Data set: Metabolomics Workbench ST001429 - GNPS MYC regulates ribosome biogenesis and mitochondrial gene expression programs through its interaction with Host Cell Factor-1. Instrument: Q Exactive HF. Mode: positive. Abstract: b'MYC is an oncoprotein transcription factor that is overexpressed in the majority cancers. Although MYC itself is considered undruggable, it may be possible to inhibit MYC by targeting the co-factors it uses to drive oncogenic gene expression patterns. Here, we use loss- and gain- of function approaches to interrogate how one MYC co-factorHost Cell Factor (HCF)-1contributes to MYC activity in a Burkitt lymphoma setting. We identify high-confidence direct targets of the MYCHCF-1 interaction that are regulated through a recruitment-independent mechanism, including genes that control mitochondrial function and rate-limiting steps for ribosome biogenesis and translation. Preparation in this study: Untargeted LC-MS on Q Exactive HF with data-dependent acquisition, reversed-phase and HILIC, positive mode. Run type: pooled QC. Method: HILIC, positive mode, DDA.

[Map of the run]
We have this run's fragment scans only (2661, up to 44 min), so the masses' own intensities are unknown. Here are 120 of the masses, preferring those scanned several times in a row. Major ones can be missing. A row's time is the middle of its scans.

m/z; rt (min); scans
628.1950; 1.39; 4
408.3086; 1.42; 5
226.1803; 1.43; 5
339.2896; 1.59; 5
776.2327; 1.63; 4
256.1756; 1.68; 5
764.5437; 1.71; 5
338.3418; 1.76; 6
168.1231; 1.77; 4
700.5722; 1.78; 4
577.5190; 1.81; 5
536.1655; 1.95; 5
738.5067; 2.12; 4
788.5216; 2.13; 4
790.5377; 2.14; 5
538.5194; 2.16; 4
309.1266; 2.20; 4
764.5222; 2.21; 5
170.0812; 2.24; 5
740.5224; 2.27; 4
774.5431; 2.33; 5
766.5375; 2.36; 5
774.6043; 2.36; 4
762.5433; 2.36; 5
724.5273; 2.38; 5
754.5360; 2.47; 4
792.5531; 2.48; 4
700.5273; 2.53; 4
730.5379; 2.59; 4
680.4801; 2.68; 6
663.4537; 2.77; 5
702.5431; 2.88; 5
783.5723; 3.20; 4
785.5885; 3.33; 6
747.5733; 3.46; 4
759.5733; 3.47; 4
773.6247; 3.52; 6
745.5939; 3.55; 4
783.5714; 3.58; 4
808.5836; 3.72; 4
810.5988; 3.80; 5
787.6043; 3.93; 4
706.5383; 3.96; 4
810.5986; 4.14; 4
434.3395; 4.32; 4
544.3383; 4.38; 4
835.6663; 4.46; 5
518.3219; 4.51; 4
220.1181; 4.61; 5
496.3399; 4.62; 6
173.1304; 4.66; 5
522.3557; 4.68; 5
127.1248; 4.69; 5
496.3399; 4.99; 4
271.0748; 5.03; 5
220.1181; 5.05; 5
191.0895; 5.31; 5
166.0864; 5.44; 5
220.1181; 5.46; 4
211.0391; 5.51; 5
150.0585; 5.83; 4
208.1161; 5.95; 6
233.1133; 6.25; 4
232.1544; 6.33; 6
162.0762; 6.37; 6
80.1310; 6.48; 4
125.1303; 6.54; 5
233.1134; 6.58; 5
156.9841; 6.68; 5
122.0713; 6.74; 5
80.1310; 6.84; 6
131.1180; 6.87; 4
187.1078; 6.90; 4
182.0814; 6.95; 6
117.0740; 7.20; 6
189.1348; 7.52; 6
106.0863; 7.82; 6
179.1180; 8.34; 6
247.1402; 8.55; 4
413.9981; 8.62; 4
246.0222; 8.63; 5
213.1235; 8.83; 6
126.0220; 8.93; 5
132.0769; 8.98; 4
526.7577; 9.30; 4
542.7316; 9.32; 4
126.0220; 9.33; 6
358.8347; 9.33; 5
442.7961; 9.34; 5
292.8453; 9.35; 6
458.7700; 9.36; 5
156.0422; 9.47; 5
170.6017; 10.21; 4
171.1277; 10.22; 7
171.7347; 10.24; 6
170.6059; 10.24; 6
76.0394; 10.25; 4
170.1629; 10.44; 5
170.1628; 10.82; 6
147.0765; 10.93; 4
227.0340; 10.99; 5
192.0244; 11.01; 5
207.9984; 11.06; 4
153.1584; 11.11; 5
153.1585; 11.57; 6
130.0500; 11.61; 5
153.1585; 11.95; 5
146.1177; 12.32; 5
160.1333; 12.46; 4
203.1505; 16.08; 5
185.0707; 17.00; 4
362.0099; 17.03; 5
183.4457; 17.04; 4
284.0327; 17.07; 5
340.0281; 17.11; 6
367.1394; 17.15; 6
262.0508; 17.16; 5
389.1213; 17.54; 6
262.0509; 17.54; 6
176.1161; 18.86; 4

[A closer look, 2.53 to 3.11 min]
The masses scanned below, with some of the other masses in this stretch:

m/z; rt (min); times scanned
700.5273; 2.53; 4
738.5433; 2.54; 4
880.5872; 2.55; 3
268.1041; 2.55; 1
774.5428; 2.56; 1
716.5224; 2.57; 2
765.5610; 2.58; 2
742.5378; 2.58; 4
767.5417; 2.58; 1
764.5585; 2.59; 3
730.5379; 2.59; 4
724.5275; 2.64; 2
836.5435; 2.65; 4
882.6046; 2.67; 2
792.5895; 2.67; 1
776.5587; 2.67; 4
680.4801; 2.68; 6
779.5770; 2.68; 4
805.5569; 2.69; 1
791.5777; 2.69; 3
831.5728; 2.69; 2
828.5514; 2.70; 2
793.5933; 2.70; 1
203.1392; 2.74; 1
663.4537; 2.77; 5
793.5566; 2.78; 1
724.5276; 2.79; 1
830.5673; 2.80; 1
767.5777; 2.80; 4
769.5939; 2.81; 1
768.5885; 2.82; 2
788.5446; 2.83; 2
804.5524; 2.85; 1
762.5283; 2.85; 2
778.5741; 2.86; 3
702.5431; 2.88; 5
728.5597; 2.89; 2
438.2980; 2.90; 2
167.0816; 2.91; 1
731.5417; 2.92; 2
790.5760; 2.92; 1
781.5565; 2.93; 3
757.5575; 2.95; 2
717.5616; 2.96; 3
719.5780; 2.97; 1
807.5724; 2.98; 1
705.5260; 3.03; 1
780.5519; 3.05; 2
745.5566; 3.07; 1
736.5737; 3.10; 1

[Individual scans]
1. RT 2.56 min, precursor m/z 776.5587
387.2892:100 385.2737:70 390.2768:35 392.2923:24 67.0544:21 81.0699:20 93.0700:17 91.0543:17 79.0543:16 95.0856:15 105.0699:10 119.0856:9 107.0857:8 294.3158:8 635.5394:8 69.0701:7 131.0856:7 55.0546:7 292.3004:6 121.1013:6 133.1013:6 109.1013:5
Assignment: Likely formula C45H78NO7P ([M+H]+, ion C45H79NO7P+). Class: Glycerophospholipids.
Peak formulas, by exact mass:
  635.5394 C43H71O3+
  392.2923 C20H43NO4P+
  390.2768 C20H41NO4P+
  387.2892 C25H39O3+
  385.2737 C25H37O3+
  294.3158 C20H40N+
  292.3004 C20H38N+
  133.1013 C10H13+
  131.0856 C10H11+
  121.1013 C9H13+
  119.0856 C9H11+
  109.1013 C8H13+
  107.0857 C8H11+
  105.0699 C8H9+
  95.0856 C7H11+
  93.0700 C7H9+
  91.0543 C7H7+
  81.0699 C6H9+
  79.0543 C6H7+
  69.0701 C5H9+
  67.0544 C5H7+
  55.0546 C4H7+

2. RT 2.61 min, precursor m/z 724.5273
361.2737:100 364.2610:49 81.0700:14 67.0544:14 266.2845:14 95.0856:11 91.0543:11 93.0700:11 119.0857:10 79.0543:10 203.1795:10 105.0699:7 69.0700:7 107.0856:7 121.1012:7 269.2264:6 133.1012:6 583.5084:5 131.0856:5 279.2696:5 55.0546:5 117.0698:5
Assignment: Lipid PE O-36:5 (C41H74NO7P, [M+H]+); chains and positions are not fixed.
Peak formulas, by exact mass:
  583.5084 C39H67O3+
  364.2610 C18H39NO4P+
  361.2737 C23H37O3+
  269.2264 C20H29+
  266.2845 C18H36N+
  203.1795 C15H23+
  133.1012 C10H13+
  131.0856 C10H11+
  121.1012 C9H13+
  119.0857 C9H11+
  117.0698 C9H9+
  107.0856 C8H11+
  105.0699 C8H9+
  95.0856 C7H11+
  93.0700 C7H9+
  91.0543 C7H7+
  81.0700 C6H9+
  79.0543 C6H7+
  69.0700 C5H9+
  67.0544 C5H7+
  55.0546 C4H7+

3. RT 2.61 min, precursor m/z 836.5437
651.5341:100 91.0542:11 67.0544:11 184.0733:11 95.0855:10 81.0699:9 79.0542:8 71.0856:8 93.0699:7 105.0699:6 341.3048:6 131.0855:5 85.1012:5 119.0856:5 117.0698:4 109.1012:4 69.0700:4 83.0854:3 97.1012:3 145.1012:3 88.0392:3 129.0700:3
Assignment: Level 3: PS 40:6 | C46H78NO10P | [M+H]+.
Peak formulas, by exact mass:
  341.3048 C21H41O3+
  131.0855 C10H11+
  119.0856 C9H11+
  117.0698 C9H9+
  109.1012 C8H13+
  105.0699 C8H9+
  95.0855 C7H11+
  93.0699 C7H9+
  91.0542 C7H7+
  85.1012 C6H13+
  81.0699 C6H9+
  79.0542 C6H7+
  71.0856 C5H11+
  69.0700 C5H9+
  67.0544 C5H7+

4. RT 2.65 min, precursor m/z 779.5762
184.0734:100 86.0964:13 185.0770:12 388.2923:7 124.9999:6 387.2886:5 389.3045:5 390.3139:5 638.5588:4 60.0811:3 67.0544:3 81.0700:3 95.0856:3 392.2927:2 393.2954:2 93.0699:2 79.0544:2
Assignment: Likely the lipid PE O-40:6 (C45H80NO7P, [M+H]+). The selected precursor is its M+1 isotope peak.

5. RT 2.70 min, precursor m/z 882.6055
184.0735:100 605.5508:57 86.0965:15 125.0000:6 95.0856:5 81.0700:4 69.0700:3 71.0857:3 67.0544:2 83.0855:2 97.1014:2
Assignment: Level 4: C45H89NO13P+.
Peak formulas, by exact mass:
  605.5508 C39H73O4+
  184.0735 C5H15NO4P+
  125.0000 C2H6O4P+
  95.0856 C7H11+
  86.0965 C5H12N+

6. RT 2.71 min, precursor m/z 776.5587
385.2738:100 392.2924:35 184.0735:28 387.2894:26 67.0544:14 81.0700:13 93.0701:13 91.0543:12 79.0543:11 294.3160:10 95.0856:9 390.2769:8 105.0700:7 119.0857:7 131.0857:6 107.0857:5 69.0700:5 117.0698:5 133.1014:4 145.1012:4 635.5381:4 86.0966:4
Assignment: The ion is C45H79NO7P+. Class: Glycerophospholipids.
Peak formulas, by exact mass:
  392.2924 C20H43NO4P+
  390.2769 C20H41NO4P+
  387.2894 C25H39O3+
  385.2738 C25H37O3+
  294.3160 C20H40N+
  184.0735 C5H15NO4P+
  145.1012 C11H13+
  133.1014 C10H13+
  131.0857 C10H11+
  119.0857 C9H11+
  117.0698 C9H9+
  107.0857 C8H11+
  105.0700 C8H9+
  95.0856 C7H11+
  93.0701 C7H9+
  91.0543 C7H7+
  81.0700 C6H9+
  79.0543 C6H7+
  69.0700 C5H9+
  67.0544 C5H7+

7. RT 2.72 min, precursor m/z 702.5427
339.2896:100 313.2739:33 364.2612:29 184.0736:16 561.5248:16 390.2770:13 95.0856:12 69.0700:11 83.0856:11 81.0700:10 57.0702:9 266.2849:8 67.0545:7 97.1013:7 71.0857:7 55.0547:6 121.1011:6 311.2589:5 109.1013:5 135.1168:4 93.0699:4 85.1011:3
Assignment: The ion is C39H77NO7P+. Class: Glycerophospholipids.
Peak formulas, by exact mass:
  561.5248 C37H69O3+
  390.2770 C20H41NO4P+
  364.2612 C18H39NO4P+
  339.2896 C21H39O3+
  313.2739 C19H37O3+
  311.2589 C19H35O3+
  266.2849 C18H36N+
  184.0736 C5H15NO4P+
  135.1168 C10H15+
  121.1011 C9H13+
  109.1013 C8H13+
  97.1013 C7H13+
  95.0856 C7H11+
  83.0856 C6H11+
  81.0700 C6H9+
  71.0857 C5H11+
  69.0700 C5H9+
  67.0545 C5H7+
  57.0702 C4H9+
  55.0547 C4H7+

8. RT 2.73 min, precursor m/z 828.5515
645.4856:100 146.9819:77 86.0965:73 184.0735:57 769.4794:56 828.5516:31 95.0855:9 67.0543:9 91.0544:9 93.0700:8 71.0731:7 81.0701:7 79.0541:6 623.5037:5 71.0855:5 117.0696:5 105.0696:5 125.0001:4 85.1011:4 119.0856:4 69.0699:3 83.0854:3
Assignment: Likely formula C46H80NO8P ([M+Na]+, ion C46H80NNaO8P+). Class: Glycerophospholipids.
Peak formulas, by exact mass:
  828.5516 C46H80NNaO8P+ precursor
  769.4794 C43H71NaO8P+ (C3H9N lost)
  623.5037 C41H67O4+
  146.9819 C2H5NaO4P+
  117.0696 C9H9+
  105.0696 C8H9+
  95.0855 C7H11+
  93.0700 C7H9+
  91.0544 C7H7+
  86.0965 C5H12N+
  81.0701 C6H9+
  79.0541 C6H7+
  71.0855 C5H11+
  67.0543 C5H7+

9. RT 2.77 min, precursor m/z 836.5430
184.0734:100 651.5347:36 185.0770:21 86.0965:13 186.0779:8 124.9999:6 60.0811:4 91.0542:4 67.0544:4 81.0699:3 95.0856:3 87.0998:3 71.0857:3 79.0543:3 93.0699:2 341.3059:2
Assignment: Level 3: PS 40:6 | C46H78NO10P | [M+H]+.

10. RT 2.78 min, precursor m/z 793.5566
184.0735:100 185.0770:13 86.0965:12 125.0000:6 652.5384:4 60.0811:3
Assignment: Best ion formula, uncertain: C45H79NO8P+.

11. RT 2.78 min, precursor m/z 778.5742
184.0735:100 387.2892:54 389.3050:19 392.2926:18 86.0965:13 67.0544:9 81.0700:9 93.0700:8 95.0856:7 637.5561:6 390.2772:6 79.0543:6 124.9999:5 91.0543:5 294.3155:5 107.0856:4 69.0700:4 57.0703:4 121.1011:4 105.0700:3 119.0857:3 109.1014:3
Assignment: The ion is C45H81NO7P+. Class: Glycerophospholipids.
Peak formulas, by exact mass:
  637.5561 C43H73O3+
  392.2926 C20H43NO4P+
  390.2772 C20H41NO4P+
  389.3050 C25H41O3+
  387.2892 C25H39O3+
  294.3155 C20H40N+
  184.0735 C5H15NO4P+
  124.9999 C2H6O4P+
  107.0856 C8H11+
  95.0856 C7H11+
  93.0700 C7H9+
  91.0543 C7H7+
  86.0965 C5H12N+
  81.0700 C6H9+
  79.0543 C6H7+
  67.0544 C5H7+

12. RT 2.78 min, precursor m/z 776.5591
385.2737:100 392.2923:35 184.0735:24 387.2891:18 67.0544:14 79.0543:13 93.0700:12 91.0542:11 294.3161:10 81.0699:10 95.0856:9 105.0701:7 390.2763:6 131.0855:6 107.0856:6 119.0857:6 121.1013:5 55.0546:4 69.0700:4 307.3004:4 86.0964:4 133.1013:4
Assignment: The ion is C45H79NO7P+. Class: Glycerophospholipids.
Peak formulas, by exact mass:
  392.2923 C20H43NO4P+
  390.2763 C20H41NO4P+
  387.2891 C25H39O3+
  385.2737 C25H37O3+
  307.3004 C21H39O+
  294.3161 C20H40N+
  184.0735 C5H15NO4P+
  131.0855 C10H11+
  121.1013 C9H13+
  119.0857 C9H11+
  107.0856 C8H11+
  105.0701 C8H9+
  95.0856 C7H11+
  93.0700 C7H9+
  91.0542 C7H7+
  86.0964 C5H12N+
  81.0699 C6H9+
  79.0543 C6H7+
  69.0700 C5H9+
  67.0544 C5H7+
  55.0546 C4H7+

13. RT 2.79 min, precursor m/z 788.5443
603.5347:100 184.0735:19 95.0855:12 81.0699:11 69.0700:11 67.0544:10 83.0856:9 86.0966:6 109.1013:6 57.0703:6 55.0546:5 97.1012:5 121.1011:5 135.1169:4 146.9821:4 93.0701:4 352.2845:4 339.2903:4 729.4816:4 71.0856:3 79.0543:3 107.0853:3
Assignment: Likely formula C42H78NO10P ([M+H]+, ion C42H79NO10P+). Class: Glycerophospholipids.
Peak formulas, by exact mass:
  603.5347 C39H71O4+
  184.0735 C5H15NO4P+
  135.1169 C10H15+
  121.1011 C9H13+
  109.1013 C8H13+
  97.1012 C7H13+
  95.0855 C7H11+
  93.0701 C7H9+
  86.0966 C5H12N+
  83.0856 C6H11+
  81.0699 C6H9+
  69.0700 C5H9+
  67.0544 C5H7+
  57.0703 C4H9+
  55.0546 C4H7+

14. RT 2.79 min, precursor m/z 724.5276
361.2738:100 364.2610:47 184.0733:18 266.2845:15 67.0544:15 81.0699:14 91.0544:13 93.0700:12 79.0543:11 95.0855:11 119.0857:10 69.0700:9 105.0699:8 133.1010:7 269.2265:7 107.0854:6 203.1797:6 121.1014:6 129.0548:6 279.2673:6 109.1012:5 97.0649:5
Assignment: The ion is C41H75NO7P+.
Peak formulas, by exact mass:
  364.2610 C18H39NO4P+
  361.2738 C23H37O3+
  269.2265 C20H29+
  266.2845 C18H36N+
  203.1797 C15H23+
  184.0733 C5H15NO4P+
  133.1010 C10H13+
  129.0548 C6H9O3+
  121.1014 C9H13+
  119.0857 C9H11+
  109.1012 C8H13+
  107.0854 C8H11+
  105.0699 C8H9+
  97.0649 C6H9O+
  95.0855 C7H11+
  93.0700 C7H9+
  91.0544 C7H7+
  81.0699 C6H9+
  79.0543 C6H7+
  69.0700 C5H9+
  67.0544 C5H7+

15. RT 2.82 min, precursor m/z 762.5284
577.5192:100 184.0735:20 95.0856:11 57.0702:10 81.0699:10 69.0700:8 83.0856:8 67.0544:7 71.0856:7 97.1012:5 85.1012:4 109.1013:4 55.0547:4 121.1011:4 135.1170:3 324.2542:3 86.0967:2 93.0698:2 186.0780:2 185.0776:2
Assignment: Level 3: PS 34:1 | C40H76NO10P | [M+H]+.
Peak formulas, by exact mass:
  577.5192 C37H69O4+
  109.1013 C8H13+
  97.1012 C7H13+
  95.0856 C7H11+
  85.1012 C6H13+
  83.0856 C6H11+
  81.0699 C6H9+
  71.0856 C5H11+
  69.0700 C5H9+
  67.0544 C5H7+
  57.0702 C4H9+
  55.0547 C4H7+

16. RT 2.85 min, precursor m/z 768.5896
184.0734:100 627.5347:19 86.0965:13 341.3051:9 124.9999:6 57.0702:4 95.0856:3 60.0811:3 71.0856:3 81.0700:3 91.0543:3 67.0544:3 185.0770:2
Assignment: Level 3: PC O-36:4 | C44H82NO7P | [M+H]+.
Peak formulas, by exact mass:
  627.5347 C41H71O4+
  341.3051 C21H41O3+
  184.0734 C5H15NO4P+
  124.9999 C2H6O4P+
  86.0965 C5H12N+
  57.0702 C4H9+

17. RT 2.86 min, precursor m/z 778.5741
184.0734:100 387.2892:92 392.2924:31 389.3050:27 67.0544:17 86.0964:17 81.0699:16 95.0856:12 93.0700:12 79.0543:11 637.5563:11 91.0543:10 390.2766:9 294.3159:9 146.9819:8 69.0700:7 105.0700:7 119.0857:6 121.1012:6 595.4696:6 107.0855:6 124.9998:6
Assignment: The ion is C45H81NO7P+. Class: Glycerophospholipids.
Peak formulas, by exact mass:
  637.5563 C43H73O3+
  595.4696 C32H68O7P+
  392.2924 C20H43NO4P+
  390.2766 C20H41NO4P+
  389.3050 C25H41O3+
  387.2892 C25H39O3+
  294.3159 C20H40N+
  184.0734 C5H15NO4P+
  124.9998 C2H6O4P+
  121.1012 C9H13+
  119.0857 C9H11+
  107.0855 C8H11+
  105.0700 C8H9+
  95.0856 C7H11+
  93.0700 C7H9+
  91.0543 C7H7+
  86.0964 C5H12N+
  81.0699 C6H9+
  79.0543 C6H7+
  69.0700 C5H9+
  67.0544 C5H7+

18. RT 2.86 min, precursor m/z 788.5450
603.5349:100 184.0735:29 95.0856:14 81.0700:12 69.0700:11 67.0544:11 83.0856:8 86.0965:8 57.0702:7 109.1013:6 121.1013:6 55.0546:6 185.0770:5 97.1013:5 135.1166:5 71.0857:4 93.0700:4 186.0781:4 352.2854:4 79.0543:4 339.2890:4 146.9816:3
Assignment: Likely formula C42H78NO10P ([M+H]+, ion C42H79NO10P+). Class: Glycerophospholipids.
Peak formulas, by exact mass:
  603.5349 C39H71O4+
  184.0735 C5H15NO4P+
  135.1166 C10H15+
  121.1013 C9H13+
  109.1013 C8H13+
  97.1013 C7H13+
  95.0856 C7H11+
  93.0700 C7H9+
  86.0965 C5H12N+
  83.0856 C6H11+
  81.0700 C6H9+
  71.0857 C5H11+
  69.0700 C5H9+
  67.0544 C5H7+
  57.0702 C4H9+
  55.0546 C4H7+

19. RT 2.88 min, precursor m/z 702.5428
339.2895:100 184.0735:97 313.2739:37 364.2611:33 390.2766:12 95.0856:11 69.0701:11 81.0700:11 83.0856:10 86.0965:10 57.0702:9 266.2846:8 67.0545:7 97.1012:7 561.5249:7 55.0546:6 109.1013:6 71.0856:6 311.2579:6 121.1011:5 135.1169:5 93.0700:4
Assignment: The ion is C39H77NO7P+. Class: Glycerophospholipids.
Peak formulas, by exact mass:
  561.5249 C37H69O3+
  390.2766 C20H41NO4P+
  364.2611 C18H39NO4P+
  339.2895 C21H39O3+
  313.2739 C19H37O3+
  311.2579 C19H35O3+
  266.2846 C18H36N+
  184.0735 C5H15NO4P+
  135.1169 C10H15+
  121.1011 C9H13+
  109.1013 C8H13+
  97.1012 C7H13+
  95.0856 C7H11+
  93.0700 C7H9+
  86.0965 C5H12N+
  83.0856 C6H11+
  81.0700 C6H9+
  71.0856 C5H11+
  69.0701 C5H9+
  67.0545 C5H7+
  57.0702 C4H9+
  55.0546 C4H7+

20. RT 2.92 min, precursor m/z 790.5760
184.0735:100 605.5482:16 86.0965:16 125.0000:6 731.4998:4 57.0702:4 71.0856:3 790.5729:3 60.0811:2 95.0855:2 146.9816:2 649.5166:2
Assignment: Lipid PC O-38:7 (C46H80NO7P, [M+H]+); chains and positions are not fixed.
Peak formulas, by exact mass:
  790.5729 C46H81NO7P+ precursor
  184.0735 C5H15NO4P+
  125.0000 C2H6O4P+
  86.0965 C5H12N+

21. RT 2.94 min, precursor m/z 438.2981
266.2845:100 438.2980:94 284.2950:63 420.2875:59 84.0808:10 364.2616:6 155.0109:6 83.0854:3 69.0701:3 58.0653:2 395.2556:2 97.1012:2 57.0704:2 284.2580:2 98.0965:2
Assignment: C21H44NO6P, seen as [M+H]+: LPE O-16:1. Class: ether lysophosphatidylethanolamine.
Peak formulas, by exact mass:
  438.2980 C21H45NO6P+ precursor
  420.2875 C21H43NO5P+ (H2O lost)
  364.2616 C18H39NO4P+ (C3H6O2 lost)
  284.2950 C18H38NO+
  266.2845 C18H36N+
  155.0109 C3H8O5P+
  98.0965 C6H12N+
  97.1012 C7H13+
  84.0808 C5H10N+
  83.0854 C6H11+

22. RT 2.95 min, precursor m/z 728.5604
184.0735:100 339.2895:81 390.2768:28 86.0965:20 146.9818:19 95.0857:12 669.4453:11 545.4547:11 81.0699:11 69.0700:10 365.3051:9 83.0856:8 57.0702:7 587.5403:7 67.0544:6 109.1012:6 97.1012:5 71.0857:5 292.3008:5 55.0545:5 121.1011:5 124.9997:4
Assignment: The ion is C41H79NO7P+. Class: Glycerophospholipids.
Peak formulas, by exact mass:
  587.5403 C39H71O3+
  390.2768 C20H41NO4P+
  365.3051 C23H41O3+
  339.2895 C21H39O3+
  292.3008 C20H38N+
  184.0735 C5H15NO4P+
  124.9997 C2H6O4P+
  121.1011 C9H13+
  109.1012 C8H13+
  97.1012 C7H13+
  95.0857 C7H11+
  86.0965 C5H12N+
  83.0856 C6H11+
  81.0699 C6H9+
  71.0857 C5H11+
  69.0700 C5H9+
  67.0544 C5H7+
  57.0702 C4H9+
  55.0545 C4H7+

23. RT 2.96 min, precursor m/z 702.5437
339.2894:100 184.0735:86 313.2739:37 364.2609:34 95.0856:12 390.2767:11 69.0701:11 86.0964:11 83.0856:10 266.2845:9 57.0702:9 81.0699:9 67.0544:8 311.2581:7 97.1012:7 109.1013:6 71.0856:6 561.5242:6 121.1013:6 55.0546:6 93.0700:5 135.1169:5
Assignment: The ion is C39H77NO7P+. Class: Glycerophospholipids.
Peak formulas, by exact mass:
  561.5242 C37H69O3+
  390.2767 C20H41NO4P+
  364.2609 C18H39NO4P+
  339.2894 C21H39O3+
  313.2739 C19H37O3+
  311.2581 C19H35O3+
  266.2845 C18H36N+
  184.0735 C5H15NO4P+
  135.1169 C10H15+
  121.1013 C9H13+
  109.1013 C8H13+
  97.1012 C7H13+
  95.0856 C7H11+
  93.0700 C7H9+
  86.0964 C5H12N+
  83.0856 C6H11+
  81.0699 C6H9+
  71.0856 C5H11+
  69.0701 C5H9+
  67.0544 C5H7+
  57.0702 C4H9+
  55.0546 C4H7+

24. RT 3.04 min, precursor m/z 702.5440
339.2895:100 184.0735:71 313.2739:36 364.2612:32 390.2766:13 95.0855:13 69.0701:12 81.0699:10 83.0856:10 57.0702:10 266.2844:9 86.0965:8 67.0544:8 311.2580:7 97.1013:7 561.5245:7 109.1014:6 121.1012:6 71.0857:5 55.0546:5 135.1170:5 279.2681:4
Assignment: The ion is C39H77NO7P+. Class: Glycerophospholipids.
Peak formulas, by exact mass:
  561.5245 C37H69O3+
  390.2766 C20H41NO4P+
  364.2612 C18H39NO4P+
  339.2895 C21H39O3+
  313.2739 C19H37O3+
  311.2580 C19H35O3+
  279.2681 C19H35O+
  266.2844 C18H36N+
  184.0735 C5H15NO4P+
  135.1170 C10H15+
  121.1012 C9H13+
  109.1014 C8H13+
  97.1013 C7H13+
  95.0855 C7H11+
  86.0965 C5H12N+
  83.0856 C6H11+
  81.0699 C6H9+
  71.0857 C5H11+
  69.0701 C5H9+
  67.0544 C5H7+
  57.0702 C4H9+
  55.0546 C4H7+

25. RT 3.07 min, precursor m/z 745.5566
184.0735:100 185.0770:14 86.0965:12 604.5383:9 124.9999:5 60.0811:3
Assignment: The ion is C41H79NO8P+. Class: Glycerophospholipids. The selected precursor is its M+1 isotope peak.

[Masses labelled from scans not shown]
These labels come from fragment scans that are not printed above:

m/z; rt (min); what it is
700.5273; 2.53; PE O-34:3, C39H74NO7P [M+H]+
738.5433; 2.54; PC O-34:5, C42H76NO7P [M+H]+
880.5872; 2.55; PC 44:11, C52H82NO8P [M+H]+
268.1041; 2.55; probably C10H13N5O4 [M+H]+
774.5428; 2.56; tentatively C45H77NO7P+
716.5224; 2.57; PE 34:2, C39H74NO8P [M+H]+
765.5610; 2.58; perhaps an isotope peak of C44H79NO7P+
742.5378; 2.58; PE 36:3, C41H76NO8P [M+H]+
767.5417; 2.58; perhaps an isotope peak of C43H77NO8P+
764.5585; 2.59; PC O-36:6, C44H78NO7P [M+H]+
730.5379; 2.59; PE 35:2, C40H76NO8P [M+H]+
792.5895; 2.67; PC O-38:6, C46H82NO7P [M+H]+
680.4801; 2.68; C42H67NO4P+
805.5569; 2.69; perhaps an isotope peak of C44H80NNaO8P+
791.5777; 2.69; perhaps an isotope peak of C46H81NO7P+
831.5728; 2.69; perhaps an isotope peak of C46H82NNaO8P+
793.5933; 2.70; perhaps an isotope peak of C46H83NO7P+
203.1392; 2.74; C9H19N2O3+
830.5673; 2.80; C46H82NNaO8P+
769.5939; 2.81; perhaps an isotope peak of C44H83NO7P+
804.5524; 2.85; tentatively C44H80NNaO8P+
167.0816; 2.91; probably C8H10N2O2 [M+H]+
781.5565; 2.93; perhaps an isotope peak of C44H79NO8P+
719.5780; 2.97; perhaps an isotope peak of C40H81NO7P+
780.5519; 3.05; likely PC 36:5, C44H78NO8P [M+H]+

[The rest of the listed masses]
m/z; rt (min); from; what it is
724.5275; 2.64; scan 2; PE O-36:5, C41H74NO7P [M+H]+
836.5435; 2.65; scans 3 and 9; PS 40:6, C46H78NO10P [M+H]+
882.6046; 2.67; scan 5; C45H89NO13P+
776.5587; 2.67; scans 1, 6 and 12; probably C45H78NO7P [M+H]+
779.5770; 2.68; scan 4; perhaps an isotope peak of C45H81NO7P+
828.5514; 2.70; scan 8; probably C46H80NO8P [M+Na]+
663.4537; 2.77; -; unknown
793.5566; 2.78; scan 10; perhaps an isotope peak of C45H79NO8P+
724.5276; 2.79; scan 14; C41H75NO7P+
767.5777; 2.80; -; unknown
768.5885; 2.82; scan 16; PC O-36:4, C44H82NO7P [M+H]+
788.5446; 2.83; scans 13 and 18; probably C42H78NO10P [M+H]+
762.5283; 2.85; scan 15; PS 34:1, C40H76NO10P [M+H]+
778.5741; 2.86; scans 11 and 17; C45H81NO7P+
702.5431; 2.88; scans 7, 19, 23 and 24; C39H77NO7P+
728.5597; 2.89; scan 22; C41H79NO7P+
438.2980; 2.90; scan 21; putatively LPE O-16:1, C21H44NO6P [M+H]+
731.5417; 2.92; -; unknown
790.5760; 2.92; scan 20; PC O-38:7, C46H80NO7P [M+H]+
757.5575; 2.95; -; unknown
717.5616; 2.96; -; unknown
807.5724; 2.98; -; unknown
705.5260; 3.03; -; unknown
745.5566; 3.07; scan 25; perhaps an isotope peak of C41H79NO8P+
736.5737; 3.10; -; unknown